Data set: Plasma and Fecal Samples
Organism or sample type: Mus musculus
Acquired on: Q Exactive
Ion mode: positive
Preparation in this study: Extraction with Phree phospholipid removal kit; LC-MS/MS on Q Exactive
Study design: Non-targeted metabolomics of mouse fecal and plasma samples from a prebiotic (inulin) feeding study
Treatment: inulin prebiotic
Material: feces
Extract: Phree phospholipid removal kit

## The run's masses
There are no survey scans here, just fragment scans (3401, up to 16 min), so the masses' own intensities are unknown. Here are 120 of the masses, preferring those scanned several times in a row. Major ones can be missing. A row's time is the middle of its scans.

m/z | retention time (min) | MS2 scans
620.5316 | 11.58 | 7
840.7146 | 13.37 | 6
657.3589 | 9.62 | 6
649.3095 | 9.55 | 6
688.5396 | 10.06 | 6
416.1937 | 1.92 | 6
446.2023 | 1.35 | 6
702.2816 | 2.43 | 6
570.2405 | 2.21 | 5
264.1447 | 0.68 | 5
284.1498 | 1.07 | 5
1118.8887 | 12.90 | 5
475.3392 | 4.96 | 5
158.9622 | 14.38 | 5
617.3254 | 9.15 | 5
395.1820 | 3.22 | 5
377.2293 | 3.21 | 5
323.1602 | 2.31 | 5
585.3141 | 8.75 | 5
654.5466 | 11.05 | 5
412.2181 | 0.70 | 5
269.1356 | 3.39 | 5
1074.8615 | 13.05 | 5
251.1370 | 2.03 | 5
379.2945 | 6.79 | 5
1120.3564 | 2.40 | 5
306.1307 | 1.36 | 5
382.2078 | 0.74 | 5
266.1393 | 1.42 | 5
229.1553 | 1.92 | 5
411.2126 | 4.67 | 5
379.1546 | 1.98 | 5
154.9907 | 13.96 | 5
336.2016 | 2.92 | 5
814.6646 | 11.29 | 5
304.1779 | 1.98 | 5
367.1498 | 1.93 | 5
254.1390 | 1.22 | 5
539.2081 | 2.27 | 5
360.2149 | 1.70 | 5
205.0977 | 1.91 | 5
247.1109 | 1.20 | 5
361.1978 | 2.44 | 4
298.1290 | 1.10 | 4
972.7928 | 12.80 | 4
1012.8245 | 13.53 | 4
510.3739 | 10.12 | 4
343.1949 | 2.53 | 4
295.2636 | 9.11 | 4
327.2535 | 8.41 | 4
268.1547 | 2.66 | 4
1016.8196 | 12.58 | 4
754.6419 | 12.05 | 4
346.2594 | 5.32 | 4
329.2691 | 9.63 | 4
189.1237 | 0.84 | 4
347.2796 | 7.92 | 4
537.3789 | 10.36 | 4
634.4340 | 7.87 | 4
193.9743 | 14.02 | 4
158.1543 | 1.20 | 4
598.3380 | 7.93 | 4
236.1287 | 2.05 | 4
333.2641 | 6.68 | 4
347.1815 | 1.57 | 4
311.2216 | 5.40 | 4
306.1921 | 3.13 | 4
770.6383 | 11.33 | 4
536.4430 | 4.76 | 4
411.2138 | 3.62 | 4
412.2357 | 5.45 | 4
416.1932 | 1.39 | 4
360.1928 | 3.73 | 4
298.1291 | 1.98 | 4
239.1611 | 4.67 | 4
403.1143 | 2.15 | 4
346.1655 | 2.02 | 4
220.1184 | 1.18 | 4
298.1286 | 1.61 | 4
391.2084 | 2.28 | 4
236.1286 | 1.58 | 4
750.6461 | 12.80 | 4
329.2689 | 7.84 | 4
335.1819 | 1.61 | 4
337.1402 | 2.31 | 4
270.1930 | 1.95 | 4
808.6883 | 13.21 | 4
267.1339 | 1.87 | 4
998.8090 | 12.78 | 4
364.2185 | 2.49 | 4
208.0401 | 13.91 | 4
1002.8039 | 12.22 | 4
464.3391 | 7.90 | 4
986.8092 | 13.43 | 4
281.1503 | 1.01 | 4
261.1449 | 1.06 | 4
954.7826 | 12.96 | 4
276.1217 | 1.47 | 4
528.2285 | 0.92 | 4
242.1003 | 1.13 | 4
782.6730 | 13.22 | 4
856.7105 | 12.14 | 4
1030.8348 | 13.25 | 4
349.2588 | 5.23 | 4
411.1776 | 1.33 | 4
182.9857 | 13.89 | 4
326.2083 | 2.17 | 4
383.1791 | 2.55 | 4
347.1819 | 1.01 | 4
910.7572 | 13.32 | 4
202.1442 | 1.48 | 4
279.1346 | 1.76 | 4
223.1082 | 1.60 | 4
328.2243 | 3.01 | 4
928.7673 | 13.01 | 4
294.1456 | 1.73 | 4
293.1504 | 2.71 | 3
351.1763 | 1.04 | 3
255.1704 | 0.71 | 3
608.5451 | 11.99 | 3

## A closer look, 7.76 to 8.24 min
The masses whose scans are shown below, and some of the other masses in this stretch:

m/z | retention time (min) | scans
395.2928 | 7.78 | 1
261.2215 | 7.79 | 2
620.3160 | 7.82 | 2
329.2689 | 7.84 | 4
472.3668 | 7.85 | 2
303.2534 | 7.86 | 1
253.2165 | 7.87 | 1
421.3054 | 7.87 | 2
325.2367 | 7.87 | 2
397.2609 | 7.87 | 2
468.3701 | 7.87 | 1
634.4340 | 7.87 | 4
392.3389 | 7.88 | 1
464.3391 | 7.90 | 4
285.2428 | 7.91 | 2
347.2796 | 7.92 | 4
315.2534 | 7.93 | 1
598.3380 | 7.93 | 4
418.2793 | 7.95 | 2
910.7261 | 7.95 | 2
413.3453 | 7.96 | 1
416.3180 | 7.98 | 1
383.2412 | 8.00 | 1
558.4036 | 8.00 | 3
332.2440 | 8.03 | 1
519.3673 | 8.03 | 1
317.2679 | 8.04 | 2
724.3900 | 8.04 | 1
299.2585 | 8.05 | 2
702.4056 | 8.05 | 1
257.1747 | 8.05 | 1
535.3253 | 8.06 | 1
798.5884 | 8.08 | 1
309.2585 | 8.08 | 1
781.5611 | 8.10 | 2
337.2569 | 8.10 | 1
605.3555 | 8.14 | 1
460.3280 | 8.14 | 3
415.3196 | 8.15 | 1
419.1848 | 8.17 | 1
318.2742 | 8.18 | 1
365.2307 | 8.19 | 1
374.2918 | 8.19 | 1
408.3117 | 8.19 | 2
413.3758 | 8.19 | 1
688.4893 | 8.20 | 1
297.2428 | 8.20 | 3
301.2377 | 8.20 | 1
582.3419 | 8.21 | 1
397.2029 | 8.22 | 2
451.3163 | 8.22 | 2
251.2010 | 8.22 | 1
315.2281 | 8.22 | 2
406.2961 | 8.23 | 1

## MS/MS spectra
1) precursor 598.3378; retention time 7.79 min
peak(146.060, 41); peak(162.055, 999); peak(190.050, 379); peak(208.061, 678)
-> Formula candidates: C34H48NO8+ 0.82; C27H53NO11P+ 0.12. Under C34H48NO8+: peaks explained: 208.061 C10H10NO4+, 190.050 C10H8NO3+, 162.055 C9H8NO2+, 146.060 C9H8NO+.

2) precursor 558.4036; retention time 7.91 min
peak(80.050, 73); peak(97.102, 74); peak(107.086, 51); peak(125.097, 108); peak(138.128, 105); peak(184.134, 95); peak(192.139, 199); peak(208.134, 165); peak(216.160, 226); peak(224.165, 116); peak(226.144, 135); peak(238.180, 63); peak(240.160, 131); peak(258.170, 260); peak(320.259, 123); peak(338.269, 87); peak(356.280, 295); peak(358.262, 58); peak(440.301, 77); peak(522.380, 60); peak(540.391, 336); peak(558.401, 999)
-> Low-mass fragments fit 138.128 C9H16N+, 125.097 C8H13O+, 107.086 C8H11+, 97.102 C7H13+, 80.050 C5H6N+.

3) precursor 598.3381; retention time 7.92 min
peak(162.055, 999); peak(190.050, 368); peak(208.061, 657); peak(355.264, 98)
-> Formula candidates: C34H48NO8+ 0.80; C27H53NO11P+ 0.09. Under C34H48NO8+: fragment formulas: 355.264 C24H35O2+, 208.061 C10H10NO4+, 190.050 C10H8NO3+, 162.055 C9H8NO2+. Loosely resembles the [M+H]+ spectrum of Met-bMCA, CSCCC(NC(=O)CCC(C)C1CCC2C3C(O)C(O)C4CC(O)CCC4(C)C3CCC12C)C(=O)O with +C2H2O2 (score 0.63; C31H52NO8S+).

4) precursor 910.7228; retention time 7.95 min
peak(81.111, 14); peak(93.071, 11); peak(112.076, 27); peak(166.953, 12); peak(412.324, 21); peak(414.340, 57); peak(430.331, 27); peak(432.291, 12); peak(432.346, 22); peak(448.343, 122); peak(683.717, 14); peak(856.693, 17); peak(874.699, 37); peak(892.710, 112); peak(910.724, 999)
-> Mass differences fit H2O to 892.710, 3 H2O to 856.693. Low-mass fragments fit 112.076 C6H10NO+, 93.071 C7H9+.

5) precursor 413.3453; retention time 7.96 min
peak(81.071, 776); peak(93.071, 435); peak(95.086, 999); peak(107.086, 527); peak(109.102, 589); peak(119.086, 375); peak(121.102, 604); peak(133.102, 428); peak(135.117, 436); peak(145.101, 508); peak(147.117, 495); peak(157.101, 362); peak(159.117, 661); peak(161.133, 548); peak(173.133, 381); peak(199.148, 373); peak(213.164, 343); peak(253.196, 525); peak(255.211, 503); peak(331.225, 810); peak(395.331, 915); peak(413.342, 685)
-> Low-mass fragments fit 173.133 C13H17+, 161.133 C12H17+, 159.117 C12H15+, 157.101 C12H13+, 147.117 C11H15+, 145.101 C11H13+, 135.117 C10H15+, 133.102 C10H13+, 121.102 C9H13+, 119.086 C9H11+, 109.102 C8H13+, 107.086 C8H11+, 95.086 C7H11+, 93.071 C7H9+, 81.071 C6H9+.

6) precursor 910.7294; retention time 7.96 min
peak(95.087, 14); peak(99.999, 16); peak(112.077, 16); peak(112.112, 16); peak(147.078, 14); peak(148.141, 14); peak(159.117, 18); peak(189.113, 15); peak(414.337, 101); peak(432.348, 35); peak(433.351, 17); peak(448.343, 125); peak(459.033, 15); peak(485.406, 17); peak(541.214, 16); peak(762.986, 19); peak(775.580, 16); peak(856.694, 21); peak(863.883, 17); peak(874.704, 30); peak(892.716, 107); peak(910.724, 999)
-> Low-mass fragments fit 159.117 C12H15+, 112.112 C7H14N+, 112.077 C6H10NO+.

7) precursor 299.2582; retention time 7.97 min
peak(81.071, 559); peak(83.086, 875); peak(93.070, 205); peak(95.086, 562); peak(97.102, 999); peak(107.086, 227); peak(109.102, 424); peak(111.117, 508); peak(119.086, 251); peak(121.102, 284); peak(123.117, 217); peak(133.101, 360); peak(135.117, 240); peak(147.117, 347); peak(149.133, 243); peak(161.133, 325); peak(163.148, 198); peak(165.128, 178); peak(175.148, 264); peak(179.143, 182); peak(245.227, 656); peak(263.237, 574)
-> Likely formula C18H34O3 ([M+H]+, ion C18H35O3+).
Possible structures for C18H34O3 [M+H]+ (probability): FA 18:1+1O, CCCCCCCCC1OC1CCCCCCCC(=O)O, p=15%; 10-Oxooctadecanoic acid, CCCCCCCCC(=O)CCCCCCCCC(=O)O, p=5%; 12-Oxooctadecanoic acid, CCCCCCC(=O)CCCCCCCCCCC(=O)O, p=4%; none of these, p=76%
Peak assignments: 81.071: C6H9+; 83.086: C6H11+; 93.070: C7H9+; 95.086: C7H11+; 97.102: C7H13+; 107.086: C8H11+; 109.102: C8H13+; 111.117: C8H15+; 119.086: C9H11+; 121.102: C9H13+; 123.117: C9H15+; 133.101: C10H13+; 135.117: C10H15+; 147.117: C11H15+; 149.133: C11H17+; 161.133: C12H17+; 163.148: C12H19+; 245.227: C18H29+; 263.237: C18H31O+

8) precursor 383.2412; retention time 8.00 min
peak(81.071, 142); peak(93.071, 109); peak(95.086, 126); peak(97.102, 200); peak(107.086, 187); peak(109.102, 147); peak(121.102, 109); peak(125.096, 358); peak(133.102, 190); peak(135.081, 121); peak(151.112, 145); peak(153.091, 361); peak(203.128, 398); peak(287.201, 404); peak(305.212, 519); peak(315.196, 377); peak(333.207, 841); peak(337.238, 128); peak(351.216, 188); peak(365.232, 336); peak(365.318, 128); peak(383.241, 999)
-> Likely formula C19H36O6 ([M+Na]+, ion C19H36NaO6+). Another ion of the same compound would help confirm this.
Peak assignments: 81.071: C6H9+; 93.071: C7H9+; 95.086: C7H11+; 97.102: C7H13+; 107.086: C8H11+; 109.102: C8H13+; 121.102: C9H13+; 125.096: C8H13O+; 133.102: C10H13+; 135.081: C9H11O+; 151.112: C10H15O+; 153.091: C9H13O2+; 203.128: C10H19O4+; 287.201: C19H27O2+; 305.212: C19H29O3+; 351.216: C18H32NaO5+; 365.232: C19H34NaO5+; 383.241: precursor

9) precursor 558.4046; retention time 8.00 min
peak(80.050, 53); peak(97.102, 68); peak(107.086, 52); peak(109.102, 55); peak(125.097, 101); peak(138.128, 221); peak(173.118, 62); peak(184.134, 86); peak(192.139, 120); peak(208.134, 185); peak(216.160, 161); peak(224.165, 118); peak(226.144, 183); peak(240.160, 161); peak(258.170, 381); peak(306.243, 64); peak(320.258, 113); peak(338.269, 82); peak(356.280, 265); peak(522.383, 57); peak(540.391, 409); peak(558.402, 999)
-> Mass differences fit 2 H2O to 522.383. Low-mass fragments fit 173.118 C9H17O3+, 138.128 C9H16N+, 125.097 C8H13O+, 109.102 C8H13+, 107.086 C8H11+, 97.102 C7H13+, 80.050 C5H6N+.

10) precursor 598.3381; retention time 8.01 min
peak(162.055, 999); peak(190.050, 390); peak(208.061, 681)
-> Formula candidates: C34H48NO8+ 0.78. Under C34H48NO8+: fragment formulas: 208.061 C10H10NO4+, 190.050 C10H8NO3+, 162.055 C9H8NO2+.

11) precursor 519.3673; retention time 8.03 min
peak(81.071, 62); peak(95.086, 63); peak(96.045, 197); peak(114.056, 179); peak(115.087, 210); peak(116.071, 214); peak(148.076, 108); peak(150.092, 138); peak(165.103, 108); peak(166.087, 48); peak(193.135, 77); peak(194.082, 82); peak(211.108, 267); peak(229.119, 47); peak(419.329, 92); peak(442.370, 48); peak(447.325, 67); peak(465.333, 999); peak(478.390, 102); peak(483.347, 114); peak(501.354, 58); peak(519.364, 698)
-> Best ion formula, uncertain: C26H51N2O8+. A better scan would help confirm this.
Peak assignments: 81.071: C6H9+; 95.086: C7H11+; 96.045: C5H6NO+; 114.056: C5H8NO2+; 115.087: C5H11N2O+; 116.071: C5H10NO2+; 148.076: C9H10NO+; 150.092: C9H12NO+; 165.103: C9H13N2O+; 166.087: C9H12NO2+; 193.135: C11H17N2O+; 194.082: C10H12NO3+; 211.108: C10H15N2O3+; 229.119: C10H17N2O4+; 419.329: C25H43N2O3+; 447.325: C26H43N2O4+; 465.333: C26H45N2O5+; 501.354: C26H49N2O7+; 519.364: precursor

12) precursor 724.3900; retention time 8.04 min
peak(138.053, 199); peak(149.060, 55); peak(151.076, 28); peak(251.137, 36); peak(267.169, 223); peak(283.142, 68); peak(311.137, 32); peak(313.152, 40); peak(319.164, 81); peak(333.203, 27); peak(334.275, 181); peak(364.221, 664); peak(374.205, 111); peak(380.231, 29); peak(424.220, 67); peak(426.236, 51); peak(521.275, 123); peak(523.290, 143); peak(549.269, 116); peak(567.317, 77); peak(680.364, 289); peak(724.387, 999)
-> Best ion formula, uncertain: C36H55N5NaO9+. Another ion of the same compound would help confirm this.
Peak assignments: 138.053: C5H9NNaO2+; 149.060: C9H9O2+; 151.076: C9H11O2+; 251.137: C11H20N2NaO3+; 267.169: C12H24N2NaO3+; 334.275: C21H36NO2+; 549.269: C28H38N4NaO6+; 724.387: precursor

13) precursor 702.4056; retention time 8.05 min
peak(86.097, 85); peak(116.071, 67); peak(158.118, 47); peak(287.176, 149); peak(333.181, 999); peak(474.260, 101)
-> Best ion formula, uncertain: C36H56N5O9+. A better scan would help confirm this.
Peak assignments: 86.097: C5H12N+; 116.071: C5H10NO2+; 158.118: C8H16NO2+; 287.176: C17H23N2O2+; 333.181: C18H25N2O4+; 474.260: C25H36N3O6+

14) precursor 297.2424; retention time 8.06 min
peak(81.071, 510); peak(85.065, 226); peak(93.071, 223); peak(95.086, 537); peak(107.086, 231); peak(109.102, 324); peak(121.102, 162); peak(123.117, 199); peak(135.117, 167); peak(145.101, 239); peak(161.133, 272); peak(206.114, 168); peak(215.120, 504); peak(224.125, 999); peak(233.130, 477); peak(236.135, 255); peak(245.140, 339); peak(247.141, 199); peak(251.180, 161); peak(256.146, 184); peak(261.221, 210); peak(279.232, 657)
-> The ion is C18H33O3+.
Peak assignments: 81.071: C6H9+; 85.065: C5H9O+; 93.071: C7H9+; 95.086: C7H11+; 107.086: C8H11+; 109.102: C8H13+; 121.102: C9H13+; 123.117: C9H15+; 135.117: C10H15+; 145.101: C11H13+; 161.133: C12H17+; 261.221: C18H29O+; 279.232: C18H31O2+

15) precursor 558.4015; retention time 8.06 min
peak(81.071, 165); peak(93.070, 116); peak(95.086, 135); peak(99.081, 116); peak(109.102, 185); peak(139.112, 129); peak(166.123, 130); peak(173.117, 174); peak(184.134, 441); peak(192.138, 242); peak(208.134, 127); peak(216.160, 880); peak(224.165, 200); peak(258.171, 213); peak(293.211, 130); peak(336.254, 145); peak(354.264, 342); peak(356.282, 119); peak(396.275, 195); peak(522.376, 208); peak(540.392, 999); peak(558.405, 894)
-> Mass differences fit H2O to 540.392. Formula candidates: C30H56NO8+ 0.85. Top candidate: [M+H]+ of C30H55NO8. Under C30H56NO8+: fragments: 540.392 C30H54NO7+, 396.275 C22H38NO5+, 354.264 C20H36NO4+, 336.254 C20H34NO3+, 293.211 C18H29O3+, 258.171 C13H24NO4+, 224.165 C13H22NO2+, 216.160 C11H22NO3+, 208.134 C12H18NO2+, 192.138 C12H18NO+, 184.134 C10H18NO2+, 173.117 C9H17O3+, 166.123 C10H16NO+, 139.112 C9H15O+, 109.102 C8H13+, 99.081 C6H11O+, 95.086 C7H11+, 93.070 C7H9+, 81.071 C6H9+.

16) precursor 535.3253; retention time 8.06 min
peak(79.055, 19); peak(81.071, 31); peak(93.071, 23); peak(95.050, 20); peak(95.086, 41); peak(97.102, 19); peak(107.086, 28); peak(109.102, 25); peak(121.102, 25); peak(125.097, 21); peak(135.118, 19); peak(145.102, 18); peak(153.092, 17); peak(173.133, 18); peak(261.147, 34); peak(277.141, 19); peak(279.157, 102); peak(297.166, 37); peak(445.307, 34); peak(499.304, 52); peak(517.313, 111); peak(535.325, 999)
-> Mass differences fit 2 H2O to 499.304. Low-mass fragments fit 173.133 C13H17+, 153.092 C9H13O2+, 145.102 C11H13+, 135.118 C10H15+, 125.097 C8H13O+, 121.102 C9H13+, 109.102 C8H13+, 107.086 C8H11+, 97.102 C7H13+, 95.086 C7H11+, 95.050 C6H7O+, 93.071 C7H9+, 81.071 C6H9+, 79.055 C6H7+.

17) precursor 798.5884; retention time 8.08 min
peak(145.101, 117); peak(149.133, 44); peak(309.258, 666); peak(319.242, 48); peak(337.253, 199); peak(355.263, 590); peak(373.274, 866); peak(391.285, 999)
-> Likely 12-Ketolithocholic acid, CC(CCC(=O)O)C1CCC2C3CCC4CC(O)CCC4(C)C3CC(=O)C12C or a close isomer (C24H38O4, [2M+NH4]+). Another ion of the same compound would help confirm this.
Peak assignments: 145.101: C11H13+; 149.133: C11H17+; 309.258: C23H33+; 319.242: C24H31+; 337.253: C24H33O+; 355.263: C24H35O2+; 373.274: C24H37O3+; 391.285: C24H39O4+

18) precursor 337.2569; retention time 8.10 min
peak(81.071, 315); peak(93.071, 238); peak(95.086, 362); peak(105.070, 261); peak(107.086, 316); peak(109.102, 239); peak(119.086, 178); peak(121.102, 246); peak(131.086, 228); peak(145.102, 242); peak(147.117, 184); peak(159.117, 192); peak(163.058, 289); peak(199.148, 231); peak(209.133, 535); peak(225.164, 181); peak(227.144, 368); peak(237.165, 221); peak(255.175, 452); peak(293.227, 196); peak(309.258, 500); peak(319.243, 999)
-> Low-mass fragments fit 147.117 C11H15+, 131.086 C10H11+, 121.102 C9H13+, 119.086 C9H11+, 109.102 C8H13+, 107.086 C8H11+, 105.070 C8H9+, 95.086 C7H11+, 93.071 C7H9+, 81.071 C6H9+.

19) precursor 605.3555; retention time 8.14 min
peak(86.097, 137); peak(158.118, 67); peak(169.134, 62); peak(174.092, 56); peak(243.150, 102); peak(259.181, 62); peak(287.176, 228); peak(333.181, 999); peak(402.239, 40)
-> Best ion formula, uncertain: C31H49N4O8+.
Peak assignments: 86.097: C5H12N+; 158.118: C8H16NO2+; 169.134: C9H17N2O+; 174.092: C11H12NO+; 243.150: C15H19N2O+; 259.181: C16H23N2O+; 287.176: C17H23N2O2+; 333.181: C18H25N2O4+; 402.239: C22H32N3O4+

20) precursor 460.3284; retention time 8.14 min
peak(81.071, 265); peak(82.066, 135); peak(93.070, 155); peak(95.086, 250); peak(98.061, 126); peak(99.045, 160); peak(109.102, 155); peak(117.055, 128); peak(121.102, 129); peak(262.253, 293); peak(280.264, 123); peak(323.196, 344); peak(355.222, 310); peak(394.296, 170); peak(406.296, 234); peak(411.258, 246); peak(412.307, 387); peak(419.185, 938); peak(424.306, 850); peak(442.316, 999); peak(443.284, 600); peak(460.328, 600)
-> The ion is C24H46NO7+. A better scan would help confirm this.
Peak assignments: 81.071: C6H9+; 82.066: C5H8N+; 93.070: C7H9+; 95.086: C7H11+; 98.061: C5H8NO+; 99.045: C5H7O2+; 109.102: C8H13+; 117.055: C5H9O3+; 121.102: C9H13+; 262.253: C18H32N+; 280.264: C18H34NO+; 394.296: C23H40NO4+; 406.296: C24H40NO4+; 412.307: C23H42NO5+; 424.306: C24H42NO5+; 442.316: C24H44NO6+; 460.328: precursor

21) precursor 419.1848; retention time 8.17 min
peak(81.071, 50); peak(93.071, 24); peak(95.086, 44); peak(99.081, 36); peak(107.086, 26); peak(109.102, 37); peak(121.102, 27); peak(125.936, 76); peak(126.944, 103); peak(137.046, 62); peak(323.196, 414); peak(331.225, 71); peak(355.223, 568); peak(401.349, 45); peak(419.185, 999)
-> Low-mass fragments fit 137.046 C5H5N4O+, 109.102 C8H13+, 99.081 C6H11O+, 95.086 C7H11+, 81.071 C6H9+.

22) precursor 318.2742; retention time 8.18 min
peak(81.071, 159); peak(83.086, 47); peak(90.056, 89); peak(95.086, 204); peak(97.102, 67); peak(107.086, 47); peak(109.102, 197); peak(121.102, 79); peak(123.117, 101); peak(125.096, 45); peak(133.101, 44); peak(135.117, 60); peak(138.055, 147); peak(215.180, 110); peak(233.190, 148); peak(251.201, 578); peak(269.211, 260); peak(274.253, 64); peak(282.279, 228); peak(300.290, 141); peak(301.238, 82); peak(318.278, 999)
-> Low-mass fragments fit 109.102 C8H13+, 107.086 C8H11+, 97.102 C7H13+, 95.086 C7H11+, 90.056 C3H8NO2+, 83.086 C6H11+, 81.071 C6H9+.

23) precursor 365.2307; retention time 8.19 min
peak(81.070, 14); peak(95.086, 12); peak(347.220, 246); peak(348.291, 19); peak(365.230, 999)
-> Likely formula C19H34O5 ([M+Na]+, ion C19H34NaO5+).
Peak assignments: 81.070: C6H9+; 95.086: C7H11+; 347.220: C19H32NaO4+; 365.230: precursor

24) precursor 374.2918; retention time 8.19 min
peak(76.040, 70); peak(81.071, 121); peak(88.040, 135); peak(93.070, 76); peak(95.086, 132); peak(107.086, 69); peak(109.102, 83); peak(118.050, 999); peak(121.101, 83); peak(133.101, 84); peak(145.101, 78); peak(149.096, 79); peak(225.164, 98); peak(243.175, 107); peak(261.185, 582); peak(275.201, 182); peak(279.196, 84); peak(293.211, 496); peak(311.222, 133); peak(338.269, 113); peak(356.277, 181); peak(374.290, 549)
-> Best ion formula, uncertain: C20H40NO5+.
Peak assignments: 76.040: C2H6NO2+; 81.071: C6H9+; 88.040: C3H6NO2+; 93.070: C7H9+; 95.086: C7H11+; 107.086: C8H11+; 109.102: C8H13+; 118.050: C4H8NO3+; 121.101: C9H13+; 133.101: C10H13+; 145.101: C11H13+; 149.096: C10H13O+; 243.175: C17H23O+; 261.185: C17H25O2+; 275.201: C18H27O2+; 279.196: C17H27O3+; 293.211: C18H29O3+; 311.222: C18H31O4+; 338.269: C20H36NO3+; 374.290: precursor

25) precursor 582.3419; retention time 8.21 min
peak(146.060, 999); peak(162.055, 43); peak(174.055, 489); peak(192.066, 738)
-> Likely formula C34H47NO7 ([M+H]+, ion C34H48NO7+).
Possible structures for C34H47NO7 [M+H]+ (probability): CC(CCC(=O)O)C1CCC2C3C(O)CC4CC(OC(=O)CC5C(=O)Nc6ccccc65)CCC4(C)C3CC(O)C12C (in silico), p=17%; none of these, p=83%
Peak assignments: 146.060: C9H8NO+; 162.055: C9H8NO2+; 174.055: C10H8NO2+; 192.066: C10H10NO3+

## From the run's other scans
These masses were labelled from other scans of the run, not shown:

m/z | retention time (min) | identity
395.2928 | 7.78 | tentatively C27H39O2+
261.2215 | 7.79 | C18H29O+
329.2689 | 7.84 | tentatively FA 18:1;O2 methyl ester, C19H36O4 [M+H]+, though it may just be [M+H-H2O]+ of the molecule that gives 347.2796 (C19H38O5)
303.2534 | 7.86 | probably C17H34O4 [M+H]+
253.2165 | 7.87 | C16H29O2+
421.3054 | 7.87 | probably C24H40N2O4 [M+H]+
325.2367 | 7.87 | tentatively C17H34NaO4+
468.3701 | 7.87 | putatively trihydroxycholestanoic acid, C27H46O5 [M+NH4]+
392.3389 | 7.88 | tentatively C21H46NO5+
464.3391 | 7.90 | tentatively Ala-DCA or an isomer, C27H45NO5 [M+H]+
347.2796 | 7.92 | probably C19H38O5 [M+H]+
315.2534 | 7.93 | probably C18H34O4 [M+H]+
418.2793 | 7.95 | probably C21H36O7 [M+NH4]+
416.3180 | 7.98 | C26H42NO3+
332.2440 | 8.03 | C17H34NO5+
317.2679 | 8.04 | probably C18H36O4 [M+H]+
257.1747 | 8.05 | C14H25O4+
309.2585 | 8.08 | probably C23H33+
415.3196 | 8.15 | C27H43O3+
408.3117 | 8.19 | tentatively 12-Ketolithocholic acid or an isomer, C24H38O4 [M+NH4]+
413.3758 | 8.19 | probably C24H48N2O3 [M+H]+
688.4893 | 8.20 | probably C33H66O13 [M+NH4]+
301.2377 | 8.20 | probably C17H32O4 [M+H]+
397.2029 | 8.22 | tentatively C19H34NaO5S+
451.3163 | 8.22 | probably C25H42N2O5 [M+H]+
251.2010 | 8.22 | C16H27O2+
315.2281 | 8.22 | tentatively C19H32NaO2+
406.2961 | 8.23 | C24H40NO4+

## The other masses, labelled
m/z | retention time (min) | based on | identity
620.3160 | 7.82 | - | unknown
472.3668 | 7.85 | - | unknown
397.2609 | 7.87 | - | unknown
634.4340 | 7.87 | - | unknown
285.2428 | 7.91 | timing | probably [M+H-H2O]+ of the molecule that gives 303.2534 (C17H34O4)
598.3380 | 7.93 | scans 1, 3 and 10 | unknown
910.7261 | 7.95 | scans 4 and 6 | unknown
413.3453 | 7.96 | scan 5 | unknown
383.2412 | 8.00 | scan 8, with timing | probably C19H36O6 [M+Na]+, though it may just be [M+H-H2O]+ of the molecule that gives 418.2793 (C21H36O7)
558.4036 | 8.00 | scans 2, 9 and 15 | unknown
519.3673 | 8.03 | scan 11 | tentatively C26H51N2O8+
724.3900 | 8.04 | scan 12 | tentatively C36H55N5NaO9+
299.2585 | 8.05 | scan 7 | probably C18H34O3 [M+H]+
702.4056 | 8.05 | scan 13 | tentatively C36H56N5O9+
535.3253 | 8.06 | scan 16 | unknown
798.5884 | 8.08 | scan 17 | likely 12-Ketolithocholic acid or an isomer, C24H38O4 [2M+NH4]+
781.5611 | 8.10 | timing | probably [2M+H]+ of the molecule that gives 798.5884 (likely 12-Ketolithocholic acid or an isomer)
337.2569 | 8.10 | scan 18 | unknown
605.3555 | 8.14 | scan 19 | tentatively C31H49N4O8+
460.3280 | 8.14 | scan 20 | probably C24H46NO7+
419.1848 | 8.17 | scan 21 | unknown
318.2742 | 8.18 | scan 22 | unknown
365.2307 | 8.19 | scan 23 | probably C19H34O5 [M+Na]+
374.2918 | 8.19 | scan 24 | tentatively C20H40NO5+
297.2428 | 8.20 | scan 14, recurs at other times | C18H33O3+ (perhaps background, or a peak's tail)
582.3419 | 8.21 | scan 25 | probably C34H47NO7 [M+H]+

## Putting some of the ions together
- At 7.86 min, 2 masses probably come from one molecule, C17H34O4: 303.2534 [M+H]+ and 285.2428 [M+H-H2O]+.
- At 8.08 min, 2 masses probably come from one molecule, likely 12-Ketolithocholic acid or an isomer (C24H38O4): 798.5884 [2M+NH4]+ and 781.5611 [2M+H]+.